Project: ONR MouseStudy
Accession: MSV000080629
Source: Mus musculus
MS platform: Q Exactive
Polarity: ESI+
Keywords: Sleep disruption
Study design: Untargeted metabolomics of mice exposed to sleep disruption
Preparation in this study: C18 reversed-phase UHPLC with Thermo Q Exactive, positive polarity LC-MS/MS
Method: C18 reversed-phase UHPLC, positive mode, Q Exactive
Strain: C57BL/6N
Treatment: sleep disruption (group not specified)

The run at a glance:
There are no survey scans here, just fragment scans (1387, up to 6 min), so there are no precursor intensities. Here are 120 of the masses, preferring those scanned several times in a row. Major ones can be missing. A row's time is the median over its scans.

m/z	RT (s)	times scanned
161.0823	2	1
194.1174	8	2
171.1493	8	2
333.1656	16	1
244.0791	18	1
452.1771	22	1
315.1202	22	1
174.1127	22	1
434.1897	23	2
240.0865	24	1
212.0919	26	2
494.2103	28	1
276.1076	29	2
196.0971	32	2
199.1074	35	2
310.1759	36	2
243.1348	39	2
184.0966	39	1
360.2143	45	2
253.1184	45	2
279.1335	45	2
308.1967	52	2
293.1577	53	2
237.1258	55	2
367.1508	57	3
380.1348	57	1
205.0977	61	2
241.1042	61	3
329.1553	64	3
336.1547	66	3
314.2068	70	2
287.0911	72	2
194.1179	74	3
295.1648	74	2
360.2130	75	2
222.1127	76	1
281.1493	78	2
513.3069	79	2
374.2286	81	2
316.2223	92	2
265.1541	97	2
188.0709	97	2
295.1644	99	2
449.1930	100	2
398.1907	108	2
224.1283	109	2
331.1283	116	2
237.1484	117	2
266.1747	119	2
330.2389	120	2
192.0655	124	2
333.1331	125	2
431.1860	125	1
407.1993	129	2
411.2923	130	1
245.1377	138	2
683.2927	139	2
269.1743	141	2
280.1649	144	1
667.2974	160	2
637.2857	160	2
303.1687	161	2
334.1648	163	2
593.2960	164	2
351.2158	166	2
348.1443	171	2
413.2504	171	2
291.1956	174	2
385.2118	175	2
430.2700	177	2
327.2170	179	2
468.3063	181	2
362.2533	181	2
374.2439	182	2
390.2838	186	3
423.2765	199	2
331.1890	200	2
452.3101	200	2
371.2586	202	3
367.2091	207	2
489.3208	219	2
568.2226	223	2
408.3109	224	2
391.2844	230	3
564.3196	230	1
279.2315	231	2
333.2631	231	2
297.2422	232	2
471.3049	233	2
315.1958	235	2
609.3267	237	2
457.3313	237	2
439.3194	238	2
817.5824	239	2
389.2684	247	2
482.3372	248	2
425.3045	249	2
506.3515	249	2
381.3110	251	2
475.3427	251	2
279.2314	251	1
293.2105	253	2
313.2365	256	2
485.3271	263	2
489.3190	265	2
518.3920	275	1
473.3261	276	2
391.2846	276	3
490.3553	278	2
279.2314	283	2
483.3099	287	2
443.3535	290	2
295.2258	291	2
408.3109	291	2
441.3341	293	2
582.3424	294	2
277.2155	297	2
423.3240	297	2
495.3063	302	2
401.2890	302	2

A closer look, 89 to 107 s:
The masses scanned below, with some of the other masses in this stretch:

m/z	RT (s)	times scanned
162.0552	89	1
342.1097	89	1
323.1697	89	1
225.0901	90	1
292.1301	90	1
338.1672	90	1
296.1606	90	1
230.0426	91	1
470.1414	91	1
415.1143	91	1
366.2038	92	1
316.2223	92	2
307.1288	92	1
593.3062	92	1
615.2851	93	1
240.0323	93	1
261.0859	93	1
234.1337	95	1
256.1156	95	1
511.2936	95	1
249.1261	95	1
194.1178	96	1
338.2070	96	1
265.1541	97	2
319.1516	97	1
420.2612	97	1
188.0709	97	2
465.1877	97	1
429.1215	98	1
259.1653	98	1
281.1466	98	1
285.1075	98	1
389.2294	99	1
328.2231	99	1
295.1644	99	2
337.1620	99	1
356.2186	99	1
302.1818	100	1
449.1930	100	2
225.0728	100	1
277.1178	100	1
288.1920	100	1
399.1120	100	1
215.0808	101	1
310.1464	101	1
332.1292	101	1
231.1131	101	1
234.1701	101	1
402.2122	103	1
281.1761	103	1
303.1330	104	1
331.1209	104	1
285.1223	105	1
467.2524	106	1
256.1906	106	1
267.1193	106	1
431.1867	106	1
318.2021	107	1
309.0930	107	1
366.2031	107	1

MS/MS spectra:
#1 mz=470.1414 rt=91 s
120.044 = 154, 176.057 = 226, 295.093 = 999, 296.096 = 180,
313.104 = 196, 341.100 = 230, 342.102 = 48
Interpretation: Likely formula C20H19N7O7 ([M+H]+, ion C20H20N7O7+). Estimated probability 0.99.
Structure candidates for C20H19N7O7 [M+H]+, most likely first:
- N=c1nc(O)c2nc(CN(C=O)c3ccc(C(=O)NC(CCC(=O)O)C(=O)O)cc3)cnc2[nH]1 45%
- not listed 55%
Peak formulas, by exact mass:
- 120.044 C7H6NO+
- 176.057 C7H6N5O+
- 341.100 C15H13N6O4+

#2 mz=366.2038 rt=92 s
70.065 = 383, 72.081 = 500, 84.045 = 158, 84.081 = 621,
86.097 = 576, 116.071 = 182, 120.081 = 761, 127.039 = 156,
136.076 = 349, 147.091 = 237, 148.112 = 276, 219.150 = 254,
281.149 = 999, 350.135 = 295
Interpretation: Tentative composition C18H28N3O5+. A better scan would help confirm this. Estimated probability 0.63.
Peak formulas, by exact mass:
- 70.065 C4H8N+
- 72.081 C4H10N+
- 84.045 C4H6NO+
- 84.081 C5H10N+
- 86.097 C5H12N+
- 116.071 C5H10NO2+
- 120.081 C8H10N+
- 127.039 C6H7O3+
- 136.076 C8H10NO+
- 147.091 C9H11N2+
- 148.112 C10H14N+
- 219.150 C13H19N2O+
- 281.149 C14H21N2O4+ (C4H7NO lost)

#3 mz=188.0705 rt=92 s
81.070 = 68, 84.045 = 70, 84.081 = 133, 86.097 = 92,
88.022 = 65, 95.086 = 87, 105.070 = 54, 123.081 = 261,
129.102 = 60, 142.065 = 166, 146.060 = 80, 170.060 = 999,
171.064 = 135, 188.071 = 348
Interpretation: Composition C11H10NO2+; not identified further. Estimated probability 1.00.
Peak formulas, by exact mass:
- 84.045 C4H6NO+
- 105.070 C8H9+ (C3HNO2 lost)
- 142.065 C10H8N+ (CH2O2 lost)
- 146.060 C9H8NO+ (C2H2O lost)
- 170.060 C11H8NO+ (H2O lost)
- 188.071 C11H10NO2+ precursor

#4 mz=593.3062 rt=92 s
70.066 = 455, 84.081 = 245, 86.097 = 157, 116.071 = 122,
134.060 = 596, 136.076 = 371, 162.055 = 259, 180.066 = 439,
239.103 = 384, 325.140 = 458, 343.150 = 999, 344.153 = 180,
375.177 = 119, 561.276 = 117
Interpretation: Small ions: 116.071 C5H10NO2+, 86.097 C5H12N+, 84.081 C5H10N+, 70.066 C4H8N+. Possible markers: 86.097 (leucine or isoleucine immonium), 84.081 (lysine or pipecolate immonium), 70.066 (proline immonium).

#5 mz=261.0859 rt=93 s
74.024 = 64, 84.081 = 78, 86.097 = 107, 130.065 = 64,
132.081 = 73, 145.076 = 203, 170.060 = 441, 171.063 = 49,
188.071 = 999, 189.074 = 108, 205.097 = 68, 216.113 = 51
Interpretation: Tentatively O=C(O)C1Cc2c([nH]c3ccccc23)C(C(=O)O)N1 (C13H12N2O4, [M+H]+). Estimated probability 0.70.
Structure candidates for C13H12N2O4 [M+H]+, most likely first:
- O=C(O)C1Cc2c([nH]c3ccccc23)C(C(=O)O)N1 70%
- not listed 30%
Peak formulas, by exact mass:
- 74.024 C2H4NO2+
- 130.065 C9H8N+
- 132.081 C9H10N+
- 145.076 C9H9N2+
- 170.060 C11H8NO+ (C2H5NO3 lost)
- 188.071 C11H10NO2+ (C2H3NO2 lost)
- 205.097 C11H13N2O2+ (C2O2 lost)

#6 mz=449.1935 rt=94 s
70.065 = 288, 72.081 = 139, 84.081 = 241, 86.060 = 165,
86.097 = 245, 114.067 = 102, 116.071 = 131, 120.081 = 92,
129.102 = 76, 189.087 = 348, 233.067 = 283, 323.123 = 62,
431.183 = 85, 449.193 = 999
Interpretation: Formula candidates: C22H29N2O8+, score 0.14. Mass differences fit H2O to 431.183. Small ions: 120.081 C8H10N+, 116.071 C5H10NO2+, 86.097 C5H12N+, 86.060 C4H8NO+, 84.081 C5H10N+, 72.081 C4H10N+, 70.065 C4H8N+. Possible markers: 120.081 (phenylalanine immonium), 86.097 (leucine or isoleucine immonium), 84.081 (lysine or pipecolate immonium).

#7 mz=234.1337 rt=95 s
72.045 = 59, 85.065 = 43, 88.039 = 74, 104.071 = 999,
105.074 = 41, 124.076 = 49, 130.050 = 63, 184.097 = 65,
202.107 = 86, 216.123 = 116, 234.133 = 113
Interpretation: Tentatively Methyl pantothenate, COC(=O)CCNC(=O)C(O)C(C)(C)CO (C10H19NO5, [M+H]+). Estimated probability 0.65. Likely class: Carboxylic acids and derivatives.
Structure candidates for C10H19NO5 [M+H]+, most likely first:
- Methyl pantothenate, COC(=O)CCNC(=O)C(O)C(C)(C)CO 65%
- not listed 35%
Peak formulas, by exact mass:
- 72.045 C3H6NO+
- 85.065 C5H9O+
- 88.039 C3H6NO2+
- 104.071 C4H10NO2+
- 124.076 C7H10NO+
- 130.050 C5H8NO3+
- 184.097 C9H14NO3+
- 202.107 C9H16NO4+ (CH4O lost)
- 216.123 C10H18NO4+ (H2O lost)
- 234.133 C10H20NO5+ precursor

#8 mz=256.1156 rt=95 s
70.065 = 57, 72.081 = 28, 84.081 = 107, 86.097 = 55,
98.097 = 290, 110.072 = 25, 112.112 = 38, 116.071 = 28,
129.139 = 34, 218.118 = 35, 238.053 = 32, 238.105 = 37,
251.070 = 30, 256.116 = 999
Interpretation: Appears at about the same time as scan 7, and the two masses fit one molecule, C10H19NO5, as [M+H]+ there and [M+Na]+ here. That would make the ion C10H19NNaO5+.
Structure candidates for C10H19NO5 [M+Na]+, most likely first:
- Hopantenic acid, CC(C)(CO)C(O)C(=O)NCCCC(=O)O 45%
- not listed 55%
Peak formulas, by exact mass:
- 70.065 C4H8N+
- 72.081 C4H10N+
- 84.081 C5H10N+
- 86.097 C5H12N+
- 98.097 C6H12N+
- 112.112 C7H14N+
- 116.071 C5H10NO2+
- 238.105 C10H17NNaO4+ (H2O lost)
- 256.116 C10H19NNaO5+ precursor

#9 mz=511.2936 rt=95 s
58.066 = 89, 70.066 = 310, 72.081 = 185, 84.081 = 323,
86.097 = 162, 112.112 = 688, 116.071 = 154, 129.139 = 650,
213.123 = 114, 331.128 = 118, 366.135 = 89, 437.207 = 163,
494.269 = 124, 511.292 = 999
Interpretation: Tentative composition C28H39N4O5+. Estimated probability 0.66.
Peak formulas, by exact mass:
- 58.066 C3H8N+
- 70.066 C4H8N+
- 72.081 C4H10N+
- 84.081 C5H10N+
- 86.097 C5H12N+
- 112.112 C7H14N+
- 116.071 C5H10NO2+
- 129.139 C7H17N2+
- 213.123 C10H17N2O3+
- 331.128 C17H19N2O5+
- 366.135 C21H20NO5+
- 437.207 C25H29N2O5+ (C3H10N2 lost)
- 511.292 C28H39N4O5+ precursor

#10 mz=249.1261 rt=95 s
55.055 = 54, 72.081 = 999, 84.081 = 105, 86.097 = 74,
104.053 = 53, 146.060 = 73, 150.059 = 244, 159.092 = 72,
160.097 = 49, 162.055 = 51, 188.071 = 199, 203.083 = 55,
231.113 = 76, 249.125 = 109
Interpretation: Likely formula C10H20N2O3S ([M+H]+, ion C10H21N2O3S+). Estimated probability 0.98.
Peak formulas, by exact mass:
- 55.055 C4H7+
- 72.081 C4H10N+
- 84.081 C5H10N+
- 86.097 C5H12N+
- 104.053 C4H10NS+
- 150.059 C5H12NO2S+ (C5H9NO lost)
- 159.092 C10H11N2+
- 160.097 C7H14NO3+ (C3H7NS lost)
- 249.125 C10H21N2O3S+ precursor

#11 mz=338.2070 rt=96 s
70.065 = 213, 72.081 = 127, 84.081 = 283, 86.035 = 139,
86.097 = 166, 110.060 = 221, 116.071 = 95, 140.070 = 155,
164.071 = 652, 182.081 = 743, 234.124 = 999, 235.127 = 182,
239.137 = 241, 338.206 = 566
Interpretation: Likely formula C15H29N3O4 ([M+Na]+, ion C15H29N3NaO4+). Estimated probability 0.91.
Structure candidates for C15H29N3O4 [M+Na]+, most likely first:
- CC(C)C(N)C(=O)NC(C(=O)NC(C(=O)O)C(C)C)C(C)C 23%
- not listed 77%
Peak formulas, by exact mass:
- 70.065 C4H8N+
- 72.081 C4H10N+
- 84.081 C5H10N+
- 86.097 C5H12N+
- 110.060 C6H8NO+
- 116.071 C5H10NO2+
- 164.071 C9H10NO2+
- 182.081 C9H12NO3+
- 239.137 C10H20N2NaO3+ (C5H9NO lost)
- 338.206 C15H29N3NaO4+ precursor

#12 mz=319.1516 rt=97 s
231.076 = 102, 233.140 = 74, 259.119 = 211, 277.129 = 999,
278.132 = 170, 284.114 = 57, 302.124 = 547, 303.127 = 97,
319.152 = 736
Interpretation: Tentative composition C14H19N6O3+. Estimated probability 0.77.
Peak formulas, by exact mass:
- 231.076 C12H11N2O3+ (C2H8N4 lost)
- 233.140 C12H17N4O+ (C2H2N2O2 lost)
- 259.119 C13H15N4O2+ (CH4N2O lost)
- 277.129 C13H17N4O3+ (CH2N2 lost)
- 284.114 C14H14N5O2+ (H2O + NH3 lost)
- 302.124 C14H16N5O3+ (NH3 lost)
- 319.152 C14H19N6O3+ precursor

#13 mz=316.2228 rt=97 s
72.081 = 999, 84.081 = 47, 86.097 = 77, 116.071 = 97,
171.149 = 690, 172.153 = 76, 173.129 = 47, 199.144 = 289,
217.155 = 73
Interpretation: [M+H]+ of C15H29N3O4; probably CC(C)C(N)C(=O)NC(C(=O)NC(C(=O)O)C(C)C)C(C)C or a near isomer. Estimated probability 0.71.
Peak formulas, by exact mass:
- 72.081 C4H10N+
- 84.081 C5H10N+
- 86.097 C5H12N+
- 116.071 C5H10NO2+
- 171.149 C9H19N2O+
- 173.129 C8H17N2O2+
- 199.144 C10H19N2O2+
- 217.155 C10H21N2O3+ (C5H9NO lost)

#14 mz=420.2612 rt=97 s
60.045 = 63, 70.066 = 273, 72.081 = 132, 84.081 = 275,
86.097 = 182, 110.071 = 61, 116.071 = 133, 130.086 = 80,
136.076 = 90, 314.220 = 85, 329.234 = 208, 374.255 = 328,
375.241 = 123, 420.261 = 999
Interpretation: Mass differences fit CH3NO to 375.241, CH2O2 to 374.255. Small ions: 136.076 C8H10NO+, 116.071 C5H10NO2+, 86.097 C5H12N+, 84.081 C5H10N+, 72.081 C4H10N+, 70.066 C4H8N+, 60.045 C2H6NO+. Possible markers: 136.076 (tyrosine immonium), 86.097 (leucine or isoleucine immonium), 84.081 (lysine or pipecolate immonium).

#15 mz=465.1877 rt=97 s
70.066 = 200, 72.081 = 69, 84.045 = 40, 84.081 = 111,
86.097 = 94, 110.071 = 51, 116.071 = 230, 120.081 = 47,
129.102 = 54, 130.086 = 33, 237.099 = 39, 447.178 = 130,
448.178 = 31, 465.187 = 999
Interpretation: Formula candidates: C22H29N2O9+, score 0.32. Mass differences fit H2O to 447.178. Small ions: 120.081 C8H10N+, 116.071 C5H10NO2+, 86.097 C5H12N+, 84.081 C5H10N+, 84.045 C4H6NO+, 72.081 C4H10N+, 70.066 C4H8N+. Possible markers: 120.081 (phenylalanine immonium), 86.097 (leucine or isoleucine immonium), 84.081 (lysine or pipecolate immonium).

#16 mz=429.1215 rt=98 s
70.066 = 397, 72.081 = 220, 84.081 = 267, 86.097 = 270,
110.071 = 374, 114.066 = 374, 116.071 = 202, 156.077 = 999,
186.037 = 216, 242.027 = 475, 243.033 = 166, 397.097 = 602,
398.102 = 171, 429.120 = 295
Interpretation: Mass differences fit CH4O to 397.097. Small ions: 116.071 C5H10NO2+, 86.097 C5H12N+, 84.081 C5H10N+, 72.081 C4H10N+, 70.066 C4H8N+. Possible markers: 86.097 (leucine or isoleucine immonium), 84.081 (lysine or pipecolate immonium), 70.066 (proline immonium).

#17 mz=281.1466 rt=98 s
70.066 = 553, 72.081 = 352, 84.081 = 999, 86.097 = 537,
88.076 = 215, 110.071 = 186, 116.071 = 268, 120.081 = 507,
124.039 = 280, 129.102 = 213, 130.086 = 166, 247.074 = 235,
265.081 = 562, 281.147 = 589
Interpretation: Composition C12H22N2NaO4+; not identified further. A better scan would help confirm this. Estimated probability 0.90.
Peak formulas, by exact mass:
- 70.066 C4H8N+
- 72.081 C4H10N+
- 84.081 C5H10N+
- 86.097 C5H12N+
- 88.076 C4H10NO+
- 116.071 C5H10NO2+
- 120.081 C8H10N+
- 124.039 C6H6NO2+
- 129.102 C6H13N2O+
- 130.086 C6H12NO2+
- 281.147 C12H22N2NaO4+ precursor

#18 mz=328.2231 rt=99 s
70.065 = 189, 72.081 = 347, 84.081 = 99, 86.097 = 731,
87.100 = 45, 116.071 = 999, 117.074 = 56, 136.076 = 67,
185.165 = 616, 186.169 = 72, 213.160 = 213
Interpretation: Likely formula C16H29N3O4 ([M+H]+, ion C16H30N3O4+). Estimated probability 0.98.
Structure candidates for C16H29N3O4 [M+H]+, most likely first:
- Ile-Val-Pro, CCC(C)C(N)C(=O)NC(C(=O)N1CCCC1C(=O)O)C(C)C 10%
- Val-Ile-Pro, CCC(C)C(NC(=O)C(N)C(C)C)C(=O)N1CCCC1C(=O)O 8%
- Leu-Val-Pro, CC(C)CC(N)C(=O)NC(C(=O)N1CCCC1C(=O)O)C(C)C 6%
- Val-Leu-Pro, CC(C)CC(NC(=O)C(N)C(C)C)C(=O)N1CCCC1C(=O)O 4%
- not listed 72%
Peak formulas, by exact mass:
- 70.065 C4H8N+
- 72.081 C4H10N+
- 84.081 C5H10N+
- 86.097 C5H12N+
- 116.071 C5H10NO2+
- 136.076 C8H10NO+
- 185.165 C10H21N2O+
- 213.160 C11H21N2O2+

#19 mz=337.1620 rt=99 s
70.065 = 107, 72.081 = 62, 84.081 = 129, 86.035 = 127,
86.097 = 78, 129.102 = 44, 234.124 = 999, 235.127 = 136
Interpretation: Likely metal adduct ion. Estimated probability 0.54.

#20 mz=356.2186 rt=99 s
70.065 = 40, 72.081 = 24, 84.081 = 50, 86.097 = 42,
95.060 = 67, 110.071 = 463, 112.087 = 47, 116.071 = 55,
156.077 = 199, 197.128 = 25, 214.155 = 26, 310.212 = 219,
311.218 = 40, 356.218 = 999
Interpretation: Likely formula C17H29N3O5 ([M+H]+, ion C17H30N3O5+). Estimated probability 0.84.
Peak formulas, by exact mass:
- 70.065 C4H8N+
- 72.081 C4H10N+
- 84.081 C5H10N+
- 86.097 C5H12N+
- 95.060 C5H7N2+
- 110.071 C5H8N3+
- 112.087 C5H10N3+
- 116.071 C5H10NO2+
- 156.077 C6H10N3O2+
- 197.128 C10H17N2O2+
- 214.155 C10H20N3O2+
- 310.212 C16H28N3O3+ (CH2O2 lost)
- 356.218 C17H30N3O5+ precursor

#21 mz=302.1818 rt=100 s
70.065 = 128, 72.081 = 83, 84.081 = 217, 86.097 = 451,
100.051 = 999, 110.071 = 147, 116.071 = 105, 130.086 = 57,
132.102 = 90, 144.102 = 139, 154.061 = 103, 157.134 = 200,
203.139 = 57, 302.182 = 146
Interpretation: Small ions: 86.097 C5H12N+, 84.081 C5H10N+, 72.081 C4H10N+, 70.065 C4H8N+. Possible markers: 86.097 (leucine or isoleucine immonium), 84.081 (lysine or pipecolate immonium).

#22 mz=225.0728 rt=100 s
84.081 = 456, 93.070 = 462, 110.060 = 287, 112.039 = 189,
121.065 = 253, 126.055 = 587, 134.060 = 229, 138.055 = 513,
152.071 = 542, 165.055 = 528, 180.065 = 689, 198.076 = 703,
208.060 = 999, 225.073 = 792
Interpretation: Small ions: 93.070 C7H9+.

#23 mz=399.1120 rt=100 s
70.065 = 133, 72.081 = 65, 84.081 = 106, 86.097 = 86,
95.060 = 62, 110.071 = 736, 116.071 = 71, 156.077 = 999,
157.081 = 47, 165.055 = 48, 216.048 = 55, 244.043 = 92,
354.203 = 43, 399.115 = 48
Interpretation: Formula candidates: C19H19N4O4S+, score 0.16. Small ions: 116.071 C5H10NO2+, 95.060 C5H7N2+, 86.097 C5H12N+, 84.081 C5H10N+, 72.081 C4H10N+, 70.065 C4H8N+.

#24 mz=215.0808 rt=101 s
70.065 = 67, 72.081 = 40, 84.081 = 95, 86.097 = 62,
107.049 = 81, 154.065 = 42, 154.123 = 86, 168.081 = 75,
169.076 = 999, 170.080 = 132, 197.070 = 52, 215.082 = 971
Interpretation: Likely formula C12H10N2O2 ([M+H]+, ion C12H11N2O2+). Estimated probability 0.85.
Structure candidates for C12H10N2O2 [M+H]+, most likely first:
- 4,9-dihydro-3H-pyrido[3,4-b]indole-3-carboxylic acid, O=C(O)C1Cc2c([nH]c3ccccc23)C=N1 48%
- not listed 52%
Peak formulas, by exact mass:
- 107.049 C7H7O+
- 154.065 C11H8N+ (CH3NO2 lost)
- 169.076 C11H9N2+ (CH2O2 lost)
- 197.070 C12H9N2O+ (H2O lost)
- 215.082 C12H11N2O2+ precursor

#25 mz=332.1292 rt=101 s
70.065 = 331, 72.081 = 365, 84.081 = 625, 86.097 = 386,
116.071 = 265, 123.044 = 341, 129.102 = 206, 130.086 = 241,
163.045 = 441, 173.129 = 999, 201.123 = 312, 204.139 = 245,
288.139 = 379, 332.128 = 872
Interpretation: Mass differences fit CO2 to 288.139. Small ions: 116.071 C5H10NO2+, 86.097 C5H12N+, 84.081 C5H10N+, 72.081 C4H10N+, 70.065 C4H8N+. Possible markers: 86.097 (leucine or isoleucine immonium), 84.081 (lysine or pipecolate immonium), 70.065 (proline immonium).

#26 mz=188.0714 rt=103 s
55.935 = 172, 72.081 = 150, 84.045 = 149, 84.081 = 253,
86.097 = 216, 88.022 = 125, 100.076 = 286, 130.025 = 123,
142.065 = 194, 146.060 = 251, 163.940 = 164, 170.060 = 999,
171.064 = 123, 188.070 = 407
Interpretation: Tentative composition C11H10NO2+. May be an in-source fragment.

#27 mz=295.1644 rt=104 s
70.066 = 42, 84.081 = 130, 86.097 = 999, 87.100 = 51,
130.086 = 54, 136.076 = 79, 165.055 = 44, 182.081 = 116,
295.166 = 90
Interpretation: Tentative composition C15H23N2O4+. A better scan would help confirm this. Estimated probability 0.71.
Structure candidates for C15H22N2O4 [M+H]+, most likely first:
- 2-(6-aminohexanoylamino)-3-(4-hydroxyphenyl)propanoic acid, NCCCCCC(=O)NC(Cc1ccc(O)cc1)C(=O)O 23%
- H-Leu-Tyr-OH, CC(C)CC(N)C(=O)NC(Cc1ccc(O)cc1)C(=O)O 14%
- Ile-Tyr, CCC(C)C(N)C(=O)NC(Cc1ccc(O)cc1)C(=O)O 7%
- H-Tyr-Ile-OH, CCC(C)C(NC(=O)C(N)Cc1ccc(O)cc1)C(=O)O 3%
- not listed 53%
Peak formulas, by exact mass:
- 70.066 C4H8N+
- 84.081 C5H10N+
- 86.097 C5H12N+
- 130.086 C6H12NO2+
- 136.076 C8H10NO+
- 165.055 C9H9O3+
- 182.081 C9H12NO3+
- 295.166 C15H23N2O4+ precursor

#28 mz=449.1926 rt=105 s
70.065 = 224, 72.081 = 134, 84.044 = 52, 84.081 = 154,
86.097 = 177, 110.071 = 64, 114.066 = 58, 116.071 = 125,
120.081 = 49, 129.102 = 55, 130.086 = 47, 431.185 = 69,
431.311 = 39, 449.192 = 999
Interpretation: Small ions: 120.081 C8H10N+, 116.071 C5H10NO2+, 86.097 C5H12N+, 84.081 C5H10N+, 84.044 C4H6NO+, 72.081 C4H10N+, 70.065 C4H8N+. Possible markers: 120.081 (phenylalanine immonium), 86.097 (leucine or isoleucine immonium), 84.081 (lysine or pipecolate immonium).

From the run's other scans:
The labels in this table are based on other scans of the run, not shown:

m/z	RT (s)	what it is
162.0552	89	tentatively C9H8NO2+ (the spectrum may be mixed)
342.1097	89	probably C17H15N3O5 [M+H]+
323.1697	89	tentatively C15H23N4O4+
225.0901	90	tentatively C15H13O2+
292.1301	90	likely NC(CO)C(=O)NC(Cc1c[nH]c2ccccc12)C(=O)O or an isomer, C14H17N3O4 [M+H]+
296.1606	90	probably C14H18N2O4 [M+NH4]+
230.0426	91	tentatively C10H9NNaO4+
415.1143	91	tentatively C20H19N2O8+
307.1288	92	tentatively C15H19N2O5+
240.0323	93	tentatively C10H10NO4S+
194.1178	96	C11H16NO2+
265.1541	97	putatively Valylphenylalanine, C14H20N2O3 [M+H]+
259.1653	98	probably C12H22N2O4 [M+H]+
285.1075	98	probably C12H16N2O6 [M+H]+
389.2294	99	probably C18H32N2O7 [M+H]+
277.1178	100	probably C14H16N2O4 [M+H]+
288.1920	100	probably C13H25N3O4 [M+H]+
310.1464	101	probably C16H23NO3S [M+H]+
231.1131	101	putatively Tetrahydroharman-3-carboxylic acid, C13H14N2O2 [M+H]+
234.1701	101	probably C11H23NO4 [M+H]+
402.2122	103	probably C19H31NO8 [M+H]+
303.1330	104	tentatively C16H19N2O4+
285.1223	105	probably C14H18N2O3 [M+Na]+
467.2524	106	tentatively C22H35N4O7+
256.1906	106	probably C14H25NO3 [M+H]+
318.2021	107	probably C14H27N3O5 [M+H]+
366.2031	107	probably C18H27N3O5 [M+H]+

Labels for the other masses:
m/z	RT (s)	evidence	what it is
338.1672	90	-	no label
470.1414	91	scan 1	probably C20H19N7O7 [M+H]+
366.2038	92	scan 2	tentatively C18H28N3O5+
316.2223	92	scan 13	likely CC(C)C(N)C(=O)NC(C(=O)NC(C(=O)O)C(C)C)C(C)C or an isomer, C15H29N3O4 [M+H]+
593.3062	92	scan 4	no label
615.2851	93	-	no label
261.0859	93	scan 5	tentatively O=C(O)C1Cc2c([nH]c3ccccc23)C(C(=O)O)N1, C13H12N2O4 [M+H]+
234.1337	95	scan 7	tentatively Methyl pantothenate, C10H19NO5 [M+H]+
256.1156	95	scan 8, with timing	probably [M+Na]+ of the molecule that gives 234.1337 (tentatively Methyl pantothenate)
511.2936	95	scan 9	tentatively C28H39N4O5+
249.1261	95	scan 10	probably C10H20N2O3S [M+H]+
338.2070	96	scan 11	probably C15H29N3O4 [M+Na]+
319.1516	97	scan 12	tentatively C14H19N6O3+
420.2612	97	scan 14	no label
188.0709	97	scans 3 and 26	C11H10NO2+
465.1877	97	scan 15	no label
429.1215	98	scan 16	no label
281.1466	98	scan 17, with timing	probably [M+Na]+ of the molecule that gives 259.1653 (C12H22N2O4)
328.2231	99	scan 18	probably C16H29N3O4 [M+H]+
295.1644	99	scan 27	tentatively C15H23N2O4+
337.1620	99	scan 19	probably a metal adduct ion
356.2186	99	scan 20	probably C17H29N3O5 [M+H]+
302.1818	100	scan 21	no label
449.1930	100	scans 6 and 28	no label
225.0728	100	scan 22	no label
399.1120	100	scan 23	no label
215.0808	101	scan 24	probably C12H10N2O2 [M+H]+
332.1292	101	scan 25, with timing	probably [M+Na]+ of the molecule that gives 310.1464 (C16H23NO3S)
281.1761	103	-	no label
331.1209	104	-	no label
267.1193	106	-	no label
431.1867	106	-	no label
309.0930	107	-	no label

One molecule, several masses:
- At 95 s, 2 masses probably come from one molecule, tentatively Methyl pantothenate (C10H19NO5): 234.1337 [M+H]+ and 256.1156 [M+Na]+.
- At 98 s, 2 masses probably come from one molecule, C12H22N2O4: 259.1653 [M+H]+ and 281.1466 [M+Na]+.
- At 101 s, 2 masses probably come from one molecule, C16H23NO3S: 310.1464 [M+H]+ and 332.1292 [M+Na]+.